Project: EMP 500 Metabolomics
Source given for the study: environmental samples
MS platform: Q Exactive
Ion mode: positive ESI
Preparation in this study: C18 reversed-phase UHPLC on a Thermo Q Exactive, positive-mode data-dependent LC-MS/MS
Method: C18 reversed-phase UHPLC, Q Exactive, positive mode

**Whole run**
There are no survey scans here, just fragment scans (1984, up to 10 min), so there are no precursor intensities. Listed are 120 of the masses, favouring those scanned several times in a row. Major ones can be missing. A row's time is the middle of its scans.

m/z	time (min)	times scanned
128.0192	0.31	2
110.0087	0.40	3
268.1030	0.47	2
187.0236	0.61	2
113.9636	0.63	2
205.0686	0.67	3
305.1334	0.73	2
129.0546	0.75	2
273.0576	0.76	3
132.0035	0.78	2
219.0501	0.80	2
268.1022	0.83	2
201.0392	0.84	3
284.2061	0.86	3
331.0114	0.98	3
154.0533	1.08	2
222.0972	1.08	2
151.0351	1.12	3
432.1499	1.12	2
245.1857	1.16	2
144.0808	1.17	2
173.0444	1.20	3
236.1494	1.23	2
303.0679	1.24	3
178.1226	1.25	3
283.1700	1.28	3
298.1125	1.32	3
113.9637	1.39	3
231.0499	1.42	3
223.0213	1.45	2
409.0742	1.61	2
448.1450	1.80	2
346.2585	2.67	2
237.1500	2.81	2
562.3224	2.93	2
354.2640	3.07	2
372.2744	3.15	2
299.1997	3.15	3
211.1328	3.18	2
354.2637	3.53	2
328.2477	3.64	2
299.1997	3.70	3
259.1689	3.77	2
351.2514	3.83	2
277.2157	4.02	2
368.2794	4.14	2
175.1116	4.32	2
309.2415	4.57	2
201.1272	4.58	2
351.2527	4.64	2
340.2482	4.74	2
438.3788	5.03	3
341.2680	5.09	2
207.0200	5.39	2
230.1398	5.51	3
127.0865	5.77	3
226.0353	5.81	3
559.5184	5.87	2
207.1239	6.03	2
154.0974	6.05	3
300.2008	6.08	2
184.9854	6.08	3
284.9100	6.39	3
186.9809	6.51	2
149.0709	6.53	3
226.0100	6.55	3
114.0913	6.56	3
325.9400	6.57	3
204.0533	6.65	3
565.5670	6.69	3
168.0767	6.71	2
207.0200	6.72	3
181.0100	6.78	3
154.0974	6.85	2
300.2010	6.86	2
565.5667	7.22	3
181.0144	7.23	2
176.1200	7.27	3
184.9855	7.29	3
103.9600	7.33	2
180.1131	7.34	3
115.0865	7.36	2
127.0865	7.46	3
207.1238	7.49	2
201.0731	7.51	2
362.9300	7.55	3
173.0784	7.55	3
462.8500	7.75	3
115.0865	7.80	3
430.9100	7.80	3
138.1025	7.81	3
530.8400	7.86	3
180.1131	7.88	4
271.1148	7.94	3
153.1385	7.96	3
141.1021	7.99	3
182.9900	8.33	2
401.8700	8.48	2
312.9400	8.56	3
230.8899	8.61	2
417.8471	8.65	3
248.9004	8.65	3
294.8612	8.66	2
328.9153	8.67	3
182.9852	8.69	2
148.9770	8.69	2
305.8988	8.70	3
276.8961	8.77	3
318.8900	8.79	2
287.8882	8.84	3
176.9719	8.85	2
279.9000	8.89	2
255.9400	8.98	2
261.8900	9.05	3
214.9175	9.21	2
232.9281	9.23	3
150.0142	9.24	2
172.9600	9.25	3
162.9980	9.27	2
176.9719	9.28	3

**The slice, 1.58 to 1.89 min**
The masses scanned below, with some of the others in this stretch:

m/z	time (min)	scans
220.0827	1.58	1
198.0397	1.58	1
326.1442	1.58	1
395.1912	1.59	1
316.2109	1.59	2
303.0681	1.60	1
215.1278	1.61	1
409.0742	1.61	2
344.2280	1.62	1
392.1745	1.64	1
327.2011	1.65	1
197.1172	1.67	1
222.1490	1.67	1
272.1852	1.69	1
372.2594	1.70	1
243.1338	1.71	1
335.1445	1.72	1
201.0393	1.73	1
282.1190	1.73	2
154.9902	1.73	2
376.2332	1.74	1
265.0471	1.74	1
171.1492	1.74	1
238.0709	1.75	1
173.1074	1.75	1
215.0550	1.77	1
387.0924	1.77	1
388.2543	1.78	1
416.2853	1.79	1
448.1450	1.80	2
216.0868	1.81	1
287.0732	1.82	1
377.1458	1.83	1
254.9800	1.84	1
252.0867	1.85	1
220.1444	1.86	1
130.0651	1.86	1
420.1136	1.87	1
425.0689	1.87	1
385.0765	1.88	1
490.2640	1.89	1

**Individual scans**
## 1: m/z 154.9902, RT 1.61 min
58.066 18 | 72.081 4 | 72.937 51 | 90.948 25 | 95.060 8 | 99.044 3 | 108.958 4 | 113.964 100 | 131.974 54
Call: Reads as inorganic or metal-containing ion.

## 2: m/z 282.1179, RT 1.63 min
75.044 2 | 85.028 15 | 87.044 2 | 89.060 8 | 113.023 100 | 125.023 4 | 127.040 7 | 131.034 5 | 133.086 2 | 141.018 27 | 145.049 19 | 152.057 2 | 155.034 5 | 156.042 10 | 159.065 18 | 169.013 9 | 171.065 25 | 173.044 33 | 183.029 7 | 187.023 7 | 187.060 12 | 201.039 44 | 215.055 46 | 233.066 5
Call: Ion C10H20NO8+, likely [M+NH4]+ of C10H16O8; structure open.
Annotated peaks:
m/z 85.028 C4H5O2+ (C6H15NO6 lost)
m/z 89.060 C4H9O2+ (C6H11NO6 lost)
m/z 113.023 C5H5O3+
m/z 125.023 C6H5O3+
m/z 127.040 C6H7O3+
m/z 131.034 C5H7O4+ (C5H13NO4 lost)
m/z 141.018 C6H5O4+
m/z 145.049 C6H9O4+ (C4H11NO4 lost)
m/z 155.034 C7H7O4+
m/z 156.042 C7H8O4+•
m/z 159.065 C7H11O4+ (C3H9NO4 lost)
m/z 169.013 C7H5O5+
m/z 171.065 C8H11O4+
m/z 173.044 C7H9O5+
m/z 183.029 C8H7O5+
m/z 187.023 C7H7O6+
m/z 187.060 C8H11O5+
m/z 201.039 C8H9O6+
m/z 215.055 C9H11O6+
m/z 233.066 C9H13O7+

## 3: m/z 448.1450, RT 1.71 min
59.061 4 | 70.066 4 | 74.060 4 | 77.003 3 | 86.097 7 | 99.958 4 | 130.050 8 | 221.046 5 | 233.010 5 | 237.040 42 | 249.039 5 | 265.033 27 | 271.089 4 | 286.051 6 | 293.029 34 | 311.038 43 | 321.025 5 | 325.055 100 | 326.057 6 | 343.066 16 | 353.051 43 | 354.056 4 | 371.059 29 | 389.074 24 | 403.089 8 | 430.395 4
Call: Neutral losses: C3H9N to 389.074. Fragments with one fitting formula: 130.050 C5H8NO3+, 86.097 C5H12N+. No confident formula. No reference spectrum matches.

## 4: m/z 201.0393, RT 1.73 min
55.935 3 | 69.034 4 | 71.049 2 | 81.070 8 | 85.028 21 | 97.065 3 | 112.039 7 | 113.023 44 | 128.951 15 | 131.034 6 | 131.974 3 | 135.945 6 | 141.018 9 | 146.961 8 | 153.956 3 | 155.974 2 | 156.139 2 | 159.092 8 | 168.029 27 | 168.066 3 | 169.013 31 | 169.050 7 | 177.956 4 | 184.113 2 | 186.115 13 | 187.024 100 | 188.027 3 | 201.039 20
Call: Ion C8H9O6+, likely [M+H]+ of C8H8O6; structure open.
Annotated peaks:
m/z 85.028 C4H5O2+ (C4H4O4 lost)
m/z 113.023 C5H5O3+ (C3H4O3 lost)
m/z 131.034 C5H7O4+ (C3H2O2 lost)
m/z 141.018 C6H5O4+ (C2H4O2 lost)
m/z 169.013 C7H5O5+ (CH4O lost)
m/z 187.024 C7H7O6+ (CH2 lost)
m/z 201.039 precursor

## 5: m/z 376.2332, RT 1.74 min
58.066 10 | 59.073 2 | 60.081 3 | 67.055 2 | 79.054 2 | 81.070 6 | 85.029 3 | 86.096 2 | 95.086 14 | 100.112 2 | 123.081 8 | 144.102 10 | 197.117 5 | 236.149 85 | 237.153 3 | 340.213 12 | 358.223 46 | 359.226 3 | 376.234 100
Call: Tentatively the lipid LDGTS 8:1;O (C18H33NO7, [M+H]+).
Annotated peaks:
m/z 58.066 C3H8N+
m/z 81.070 C6H9+
m/z 95.086 C7H11+
m/z 123.081 C8H11O+
m/z 144.102 C7H14NO2+
m/z 197.117 C11H17O3+ (C7H17NO4 lost)
m/z 236.149 C10H22NO5+ (C8H12O2 lost)
m/z 340.213 C18H30NO5+ (2 H2O lost)
m/z 358.223 C18H32NO6+ (H2O lost)
m/z 376.234 precursor

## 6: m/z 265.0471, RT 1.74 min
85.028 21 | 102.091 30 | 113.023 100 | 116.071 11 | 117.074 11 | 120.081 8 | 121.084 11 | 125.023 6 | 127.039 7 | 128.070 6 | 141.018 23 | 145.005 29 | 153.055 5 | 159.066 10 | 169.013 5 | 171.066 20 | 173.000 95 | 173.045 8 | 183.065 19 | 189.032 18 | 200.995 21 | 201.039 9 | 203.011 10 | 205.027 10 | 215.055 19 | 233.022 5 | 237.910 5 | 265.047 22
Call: Ion formula probably C10H14ClO6+.
Annotated peaks:
m/z 85.028 C4H5O2+ (C6H9ClO4 lost)
m/z 113.023 C5H5O3+ (C5H9ClO3 lost)
m/z 125.023 C6H5O3+ (C4H9ClO3 lost)
m/z 127.039 C6H7O3+ (C4H7ClO3 lost)
m/z 141.018 C6H5O4+ (C4H9ClO2 lost)
m/z 145.005 C6H6ClO2+ (C4H8O4 lost)
m/z 153.055 C8H9O3+ (C2H5ClO3 lost)
m/z 159.066 C7H11O4+ (C3H3ClO2 lost)
m/z 169.013 C7H5O5+
m/z 171.066 C8H11O4+ (C2H3ClO2 lost)
m/z 173.000 C7H6ClO3+ (C3H8O3 lost)
m/z 173.045 C7H9O5+ (C3H5ClO lost)
m/z 183.065 C9H11O4+ (CH3ClO2 lost)
m/z 189.032 C8H10ClO3+ (C2H4O3 lost)
m/z 200.995 C8H6ClO4+
m/z 201.039 C8H9O6+ (C2H5Cl lost)
m/z 203.011 C8H8ClO4+ (C2H6O2 lost)
m/z 205.027 C8H10ClO4+ (C2H4O2 lost)
m/z 215.055 C9H11O6+ (CH3Cl lost)
m/z 233.022 C9H10ClO5+ (CH4O lost)
m/z 265.047 precursor

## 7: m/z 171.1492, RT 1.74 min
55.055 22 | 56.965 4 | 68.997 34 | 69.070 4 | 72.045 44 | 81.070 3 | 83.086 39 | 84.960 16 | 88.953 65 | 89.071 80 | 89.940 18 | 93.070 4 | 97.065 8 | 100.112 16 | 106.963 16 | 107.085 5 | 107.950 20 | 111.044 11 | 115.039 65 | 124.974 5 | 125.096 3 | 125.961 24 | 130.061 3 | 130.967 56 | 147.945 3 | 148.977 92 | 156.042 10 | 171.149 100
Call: Ion C9H19N2O+, likely [M+H]+ of C9H18N2O; structure open. Much of the strong signal is not assigned to this ion.

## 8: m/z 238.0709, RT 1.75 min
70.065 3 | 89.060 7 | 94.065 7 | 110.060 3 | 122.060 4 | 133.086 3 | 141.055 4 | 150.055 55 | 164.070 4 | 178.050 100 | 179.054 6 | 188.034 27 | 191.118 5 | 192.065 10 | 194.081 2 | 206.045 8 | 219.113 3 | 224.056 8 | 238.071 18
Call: Ion C11H12NO5+, likely [M+H]+ of C11H11NO5; structure open.
Chance of each structure for C11H11NO5 [M+H]+:
methyl (Z)-3-(3,4-dihydroxyphenyl)-2-formamidoacrylate, COC(=O)C(=Cc1ccc(O)c(O)c1)NC=O 7%
methyl 7-methoxy-3-oxo-4H-1,4-benzoxazine-5-carboxylate, COC(=O)c1cc(OC)cc2c1NC(=O)CO2 5%
something else 88%
Annotated peaks:
m/z 94.065 C6H8N+ (C5H4O5 lost)
m/z 122.060 C7H8NO+ (C4H4O4 lost)
m/z 141.055 C7H9O3+ (C4H3NO2 lost)
m/z 150.055 C8H8NO2+ (C3H4O3 lost)
m/z 164.070 C9H10NO2+ (C2H2O3 lost)
m/z 178.050 C9H8NO3+ (C2H4O2 lost)
m/z 188.034 C10H6NO3+
m/z 192.065 C10H10NO3+ (CH2O2 lost)
m/z 206.045 C10H8NO4+ (CH4O lost)
m/z 224.056 C10H10NO5+ (CH2 lost)
m/z 238.071 precursor

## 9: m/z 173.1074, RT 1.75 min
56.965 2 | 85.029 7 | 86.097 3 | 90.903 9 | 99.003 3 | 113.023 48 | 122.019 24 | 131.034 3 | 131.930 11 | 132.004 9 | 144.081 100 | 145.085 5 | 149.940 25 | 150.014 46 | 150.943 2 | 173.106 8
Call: Composition C11H13N2+; not identified further. Much of the strong signal is not assigned to this ion.

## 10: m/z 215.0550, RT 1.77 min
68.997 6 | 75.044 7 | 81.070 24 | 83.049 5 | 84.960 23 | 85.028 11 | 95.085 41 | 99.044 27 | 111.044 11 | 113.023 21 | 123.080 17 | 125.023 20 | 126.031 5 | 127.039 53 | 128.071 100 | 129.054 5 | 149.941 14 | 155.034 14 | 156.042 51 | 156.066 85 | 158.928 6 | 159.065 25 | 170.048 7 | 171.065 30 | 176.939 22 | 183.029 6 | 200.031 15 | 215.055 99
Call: Ion C9H11O6+, likely [M+H]+ of C9H10O6; structure open. This scan alone may not settle the call.
Annotated peaks:
m/z 68.997 C3HO2+ (C6H10O4 lost)
m/z 75.044 C3H7O2+ (C6H4O4 lost)
m/z 81.070 C6H9+ (C3H2O6 lost)
m/z 83.049 C5H7O+ (C4H4O5 lost)
m/z 85.028 C4H5O2+ (C5H6O4 lost)
m/z 99.044 C5H7O2+ (C4H4O4 lost)
m/z 111.044 C6H7O2+ (C3H4O4 lost)
m/z 113.023 C5H5O3+ (C4H6O3 lost)
m/z 125.023 C6H5O3+ (C3H6O3 lost)
m/z 127.039 C6H7O3+ (C3H4O3 lost)
m/z 129.054 C6H9O3+ (C3H2O3 lost)
m/z 155.034 C7H7O4+ (C2H4O2 lost)
m/z 156.042 C7H8O4+•
m/z 159.065 C7H11O4+ (C2O2 lost)
m/z 171.065 C8H11O4+ (CO2 lost)
m/z 183.029 C8H7O5+ (CH4O lost)
m/z 200.031 C8H8O6+•
m/z 215.055 precursor

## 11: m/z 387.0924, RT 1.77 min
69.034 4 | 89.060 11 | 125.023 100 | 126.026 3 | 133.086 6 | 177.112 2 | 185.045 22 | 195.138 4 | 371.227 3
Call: Level 4: C16H19O11+.
Annotated peaks:
m/z 69.034 C4H5O+
m/z 89.060 C4H9O2+
m/z 125.023 C6H5O3+
m/z 133.086 C6H13O3+
m/z 185.045 C8H9O5+

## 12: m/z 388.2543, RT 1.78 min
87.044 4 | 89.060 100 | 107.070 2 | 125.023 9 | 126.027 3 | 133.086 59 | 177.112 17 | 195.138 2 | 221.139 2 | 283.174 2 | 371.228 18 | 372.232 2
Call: Likely Octaethylene glycol, OCCOCCOCCOCCOCCOCCOCCOCCO (C16H34O9, [M+NH4]+).
Chance of each structure for C16H34O9 [M+NH4]+:
Octaethylene glycol, OCCOCCOCCOCCOCCOCCOCCOCCO 89%
something else 11%
Annotated peaks:
m/z 87.044 C4H7O2+
m/z 89.060 C4H9O2+ from *CCOCCO
m/z 125.023 C6H5O3+
m/z 133.086 C6H13O3+ from *CCOCCOCCO
m/z 177.112 C8H17O4+ from *CCOCCOCCOCCO
m/z 371.228 C16H35O9+ (NH3 lost)

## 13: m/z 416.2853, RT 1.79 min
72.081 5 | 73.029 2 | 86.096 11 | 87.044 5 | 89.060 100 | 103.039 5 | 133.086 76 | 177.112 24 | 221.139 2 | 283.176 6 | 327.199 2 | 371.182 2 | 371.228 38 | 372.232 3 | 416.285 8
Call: Ion C18H42NO9+, likely [M+NH4]+ of C18H38O9; structure open.
Chance of each structure for C18H38O9 [M+NH4]+:
3,6,9,12,15,18,21,24-octaoxahexacosan-1-ol, CCOCCOCCOCCOCCOCCOCCOCCOCCO 41%
something else 59%
Annotated peaks:
m/z 87.044 C4H7O2+
m/z 89.060 C4H9O2+
m/z 103.039 C4H7O3+
m/z 133.086 C6H13O3+
m/z 177.112 C8H17O4+
m/z 283.176 C12H27O7+ (C6H15NO2 lost)
m/z 371.228 C16H35O9+ (C2H7N lost)
m/z 416.285 precursor

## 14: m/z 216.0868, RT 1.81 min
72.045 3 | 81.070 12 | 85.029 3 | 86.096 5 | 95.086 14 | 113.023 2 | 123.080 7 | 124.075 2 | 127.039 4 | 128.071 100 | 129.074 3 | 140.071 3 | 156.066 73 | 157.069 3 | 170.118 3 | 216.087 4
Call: Ion C9H14NO5+, likely [M+H]+ of C9H13NO5; structure open.
Chance of each structure:
COC(=O)C(=O)N1CCCC1C(=O)OC as [M+H]+ 15%
CC(=O)NC1C2OCC(CO)(O2)C(O)C1O as [M+H-H2O]+ 3%
something else 82%
Annotated peaks:
m/z 81.070 C6H9+ (C3H5NO5 lost)
m/z 86.096 C5H12N+ (C4H2O5 lost)
m/z 95.086 C7H11+ (C2H3NO5 lost)
m/z 123.080 C8H11O+ (CH3NO4 lost)
m/z 128.071 C6H10NO2+ (C3H4O3 lost)
m/z 156.066 C7H10NO3+ (C2H4O2 lost)
m/z 216.087 precursor

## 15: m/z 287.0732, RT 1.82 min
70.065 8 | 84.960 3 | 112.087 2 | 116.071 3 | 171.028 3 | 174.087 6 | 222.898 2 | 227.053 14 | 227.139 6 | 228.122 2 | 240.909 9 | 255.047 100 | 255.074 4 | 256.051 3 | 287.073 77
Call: Ion C10H16NaO8+, likely [M+Na]+ of C10H16O8; structure open.
Annotated peaks:
m/z 227.053 C8H12NaO6+ (C2H4O2 lost)
m/z 255.047 C9H12NaO7+ (CH4O lost)
m/z 287.073 precursor

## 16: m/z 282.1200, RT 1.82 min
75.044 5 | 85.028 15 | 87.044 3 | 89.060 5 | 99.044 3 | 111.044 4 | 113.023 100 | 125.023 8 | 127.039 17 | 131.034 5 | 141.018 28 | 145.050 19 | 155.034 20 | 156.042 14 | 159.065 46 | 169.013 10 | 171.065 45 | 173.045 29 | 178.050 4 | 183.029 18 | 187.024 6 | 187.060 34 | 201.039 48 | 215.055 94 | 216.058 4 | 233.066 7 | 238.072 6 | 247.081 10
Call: Ion C10H20NO8+, likely [M+NH4]+ of C10H16O8; structure open.
Annotated peaks:
m/z 75.044 C3H7O2+
m/z 85.028 C4H5O2+ (C6H15NO6 lost)
m/z 89.060 C4H9O2+ (C6H11NO6 lost)
m/z 111.044 C6H7O2+
m/z 113.023 C5H5O3+
m/z 125.023 C6H5O3+
m/z 127.039 C6H7O3+
m/z 131.034 C5H7O4+ (C5H13NO4 lost)
m/z 141.018 C6H5O4+
m/z 145.050 C6H9O4+ (C4H11NO4 lost)
m/z 155.034 C7H7O4+
m/z 156.042 C7H8O4+•
m/z 159.065 C7H11O4+ (C3H9NO4 lost)
m/z 169.013 C7H5O5+
m/z 171.065 C8H11O4+
m/z 173.045 C7H9O5+
m/z 178.050 C9H8NO3+
m/z 183.029 C8H7O5+
m/z 187.024 C7H7O6+
m/z 187.060 C8H11O5+
m/z 201.039 C8H9O6+
m/z 215.055 C9H11O6+
m/z 233.066 C9H13O7+
m/z 247.081 C10H15O7+ (H2O + NH3 lost)

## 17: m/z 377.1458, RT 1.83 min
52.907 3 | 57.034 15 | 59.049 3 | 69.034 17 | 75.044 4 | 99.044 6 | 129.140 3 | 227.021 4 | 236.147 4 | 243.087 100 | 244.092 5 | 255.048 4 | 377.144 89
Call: Tentative: Riboflavin (C17H20N4O6, [M+H]+), Cc1cc2nc3c(O)nc(=O)nc-3n(CC(O)C(O)C(O)CO)c2cc1C, or a close isomer.
Annotated peaks:
m/z 57.034 C3H5O+
m/z 59.049 C3H7O+
m/z 69.034 C4H5O+
m/z 75.044 C3H7O2+
m/z 99.044 C5H7O2+
m/z 377.144 precursor

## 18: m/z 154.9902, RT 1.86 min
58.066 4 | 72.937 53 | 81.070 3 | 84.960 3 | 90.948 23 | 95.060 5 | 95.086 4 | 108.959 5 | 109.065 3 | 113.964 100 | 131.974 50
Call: Reads as inorganic or metal-containing ion.

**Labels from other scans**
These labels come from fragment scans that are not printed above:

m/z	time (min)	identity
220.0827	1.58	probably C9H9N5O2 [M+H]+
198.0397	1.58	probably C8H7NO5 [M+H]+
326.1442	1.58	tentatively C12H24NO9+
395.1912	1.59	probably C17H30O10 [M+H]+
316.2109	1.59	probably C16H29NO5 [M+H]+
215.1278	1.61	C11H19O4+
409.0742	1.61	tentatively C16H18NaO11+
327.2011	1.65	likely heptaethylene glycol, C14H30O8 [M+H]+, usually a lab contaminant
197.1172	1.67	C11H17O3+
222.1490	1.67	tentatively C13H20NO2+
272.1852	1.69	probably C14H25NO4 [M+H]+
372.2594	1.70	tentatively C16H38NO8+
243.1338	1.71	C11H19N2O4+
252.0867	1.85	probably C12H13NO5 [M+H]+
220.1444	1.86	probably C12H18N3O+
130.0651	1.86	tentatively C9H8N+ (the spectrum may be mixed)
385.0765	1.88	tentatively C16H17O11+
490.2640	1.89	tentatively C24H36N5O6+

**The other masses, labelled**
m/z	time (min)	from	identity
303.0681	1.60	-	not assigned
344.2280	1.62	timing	probably [M+NH4]+ of the molecule that gives 327.2011 (likely heptaethylene glycol), usually a lab contaminant
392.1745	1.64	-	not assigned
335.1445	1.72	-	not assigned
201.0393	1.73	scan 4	probably C8H8O6 [M+H]+
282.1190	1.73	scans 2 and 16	probably C10H16O8 [M+NH4]+
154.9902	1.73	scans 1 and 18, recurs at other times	probably an inorganic or metal-containing ion (perhaps background, or a peak's tail)
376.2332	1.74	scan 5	tentatively LDGTS 8:1;O, C18H33NO7 [M+H]+
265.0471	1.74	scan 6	tentatively C10H14ClO6+
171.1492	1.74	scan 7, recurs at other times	probably C9H18N2O [M+H]+ (the spectrum may be mixed) (perhaps background, or a peak's tail)
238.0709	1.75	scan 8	probably C11H11NO5 [M+H]+
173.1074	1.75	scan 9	probably C11H13N2+ (the spectrum may be mixed)
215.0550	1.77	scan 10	probably C9H10O6 [M+H]+
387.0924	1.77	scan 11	C16H19O11+
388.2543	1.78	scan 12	likely Octaethylene glycol, C16H34O9 [M+NH4]+, usually a lab contaminant
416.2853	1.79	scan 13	probably C18H38O9 [M+NH4]+
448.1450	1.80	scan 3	not assigned
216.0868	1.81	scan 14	probably C9H13NO5 [M+H]+
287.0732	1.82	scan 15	probably C10H16O8 [M+Na]+
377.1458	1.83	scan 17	tentatively Riboflavin or an isomer, C17H20N4O6 [M+H]+
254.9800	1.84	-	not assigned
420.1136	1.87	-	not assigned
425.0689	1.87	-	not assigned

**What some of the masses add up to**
- At 1.65 min, 2 masses probably come from one molecule, likely heptaethylene glycol (C14H30O8), usually a lab contaminant: 327.2011 [M+H]+ and 344.2280 [M+NH4]+.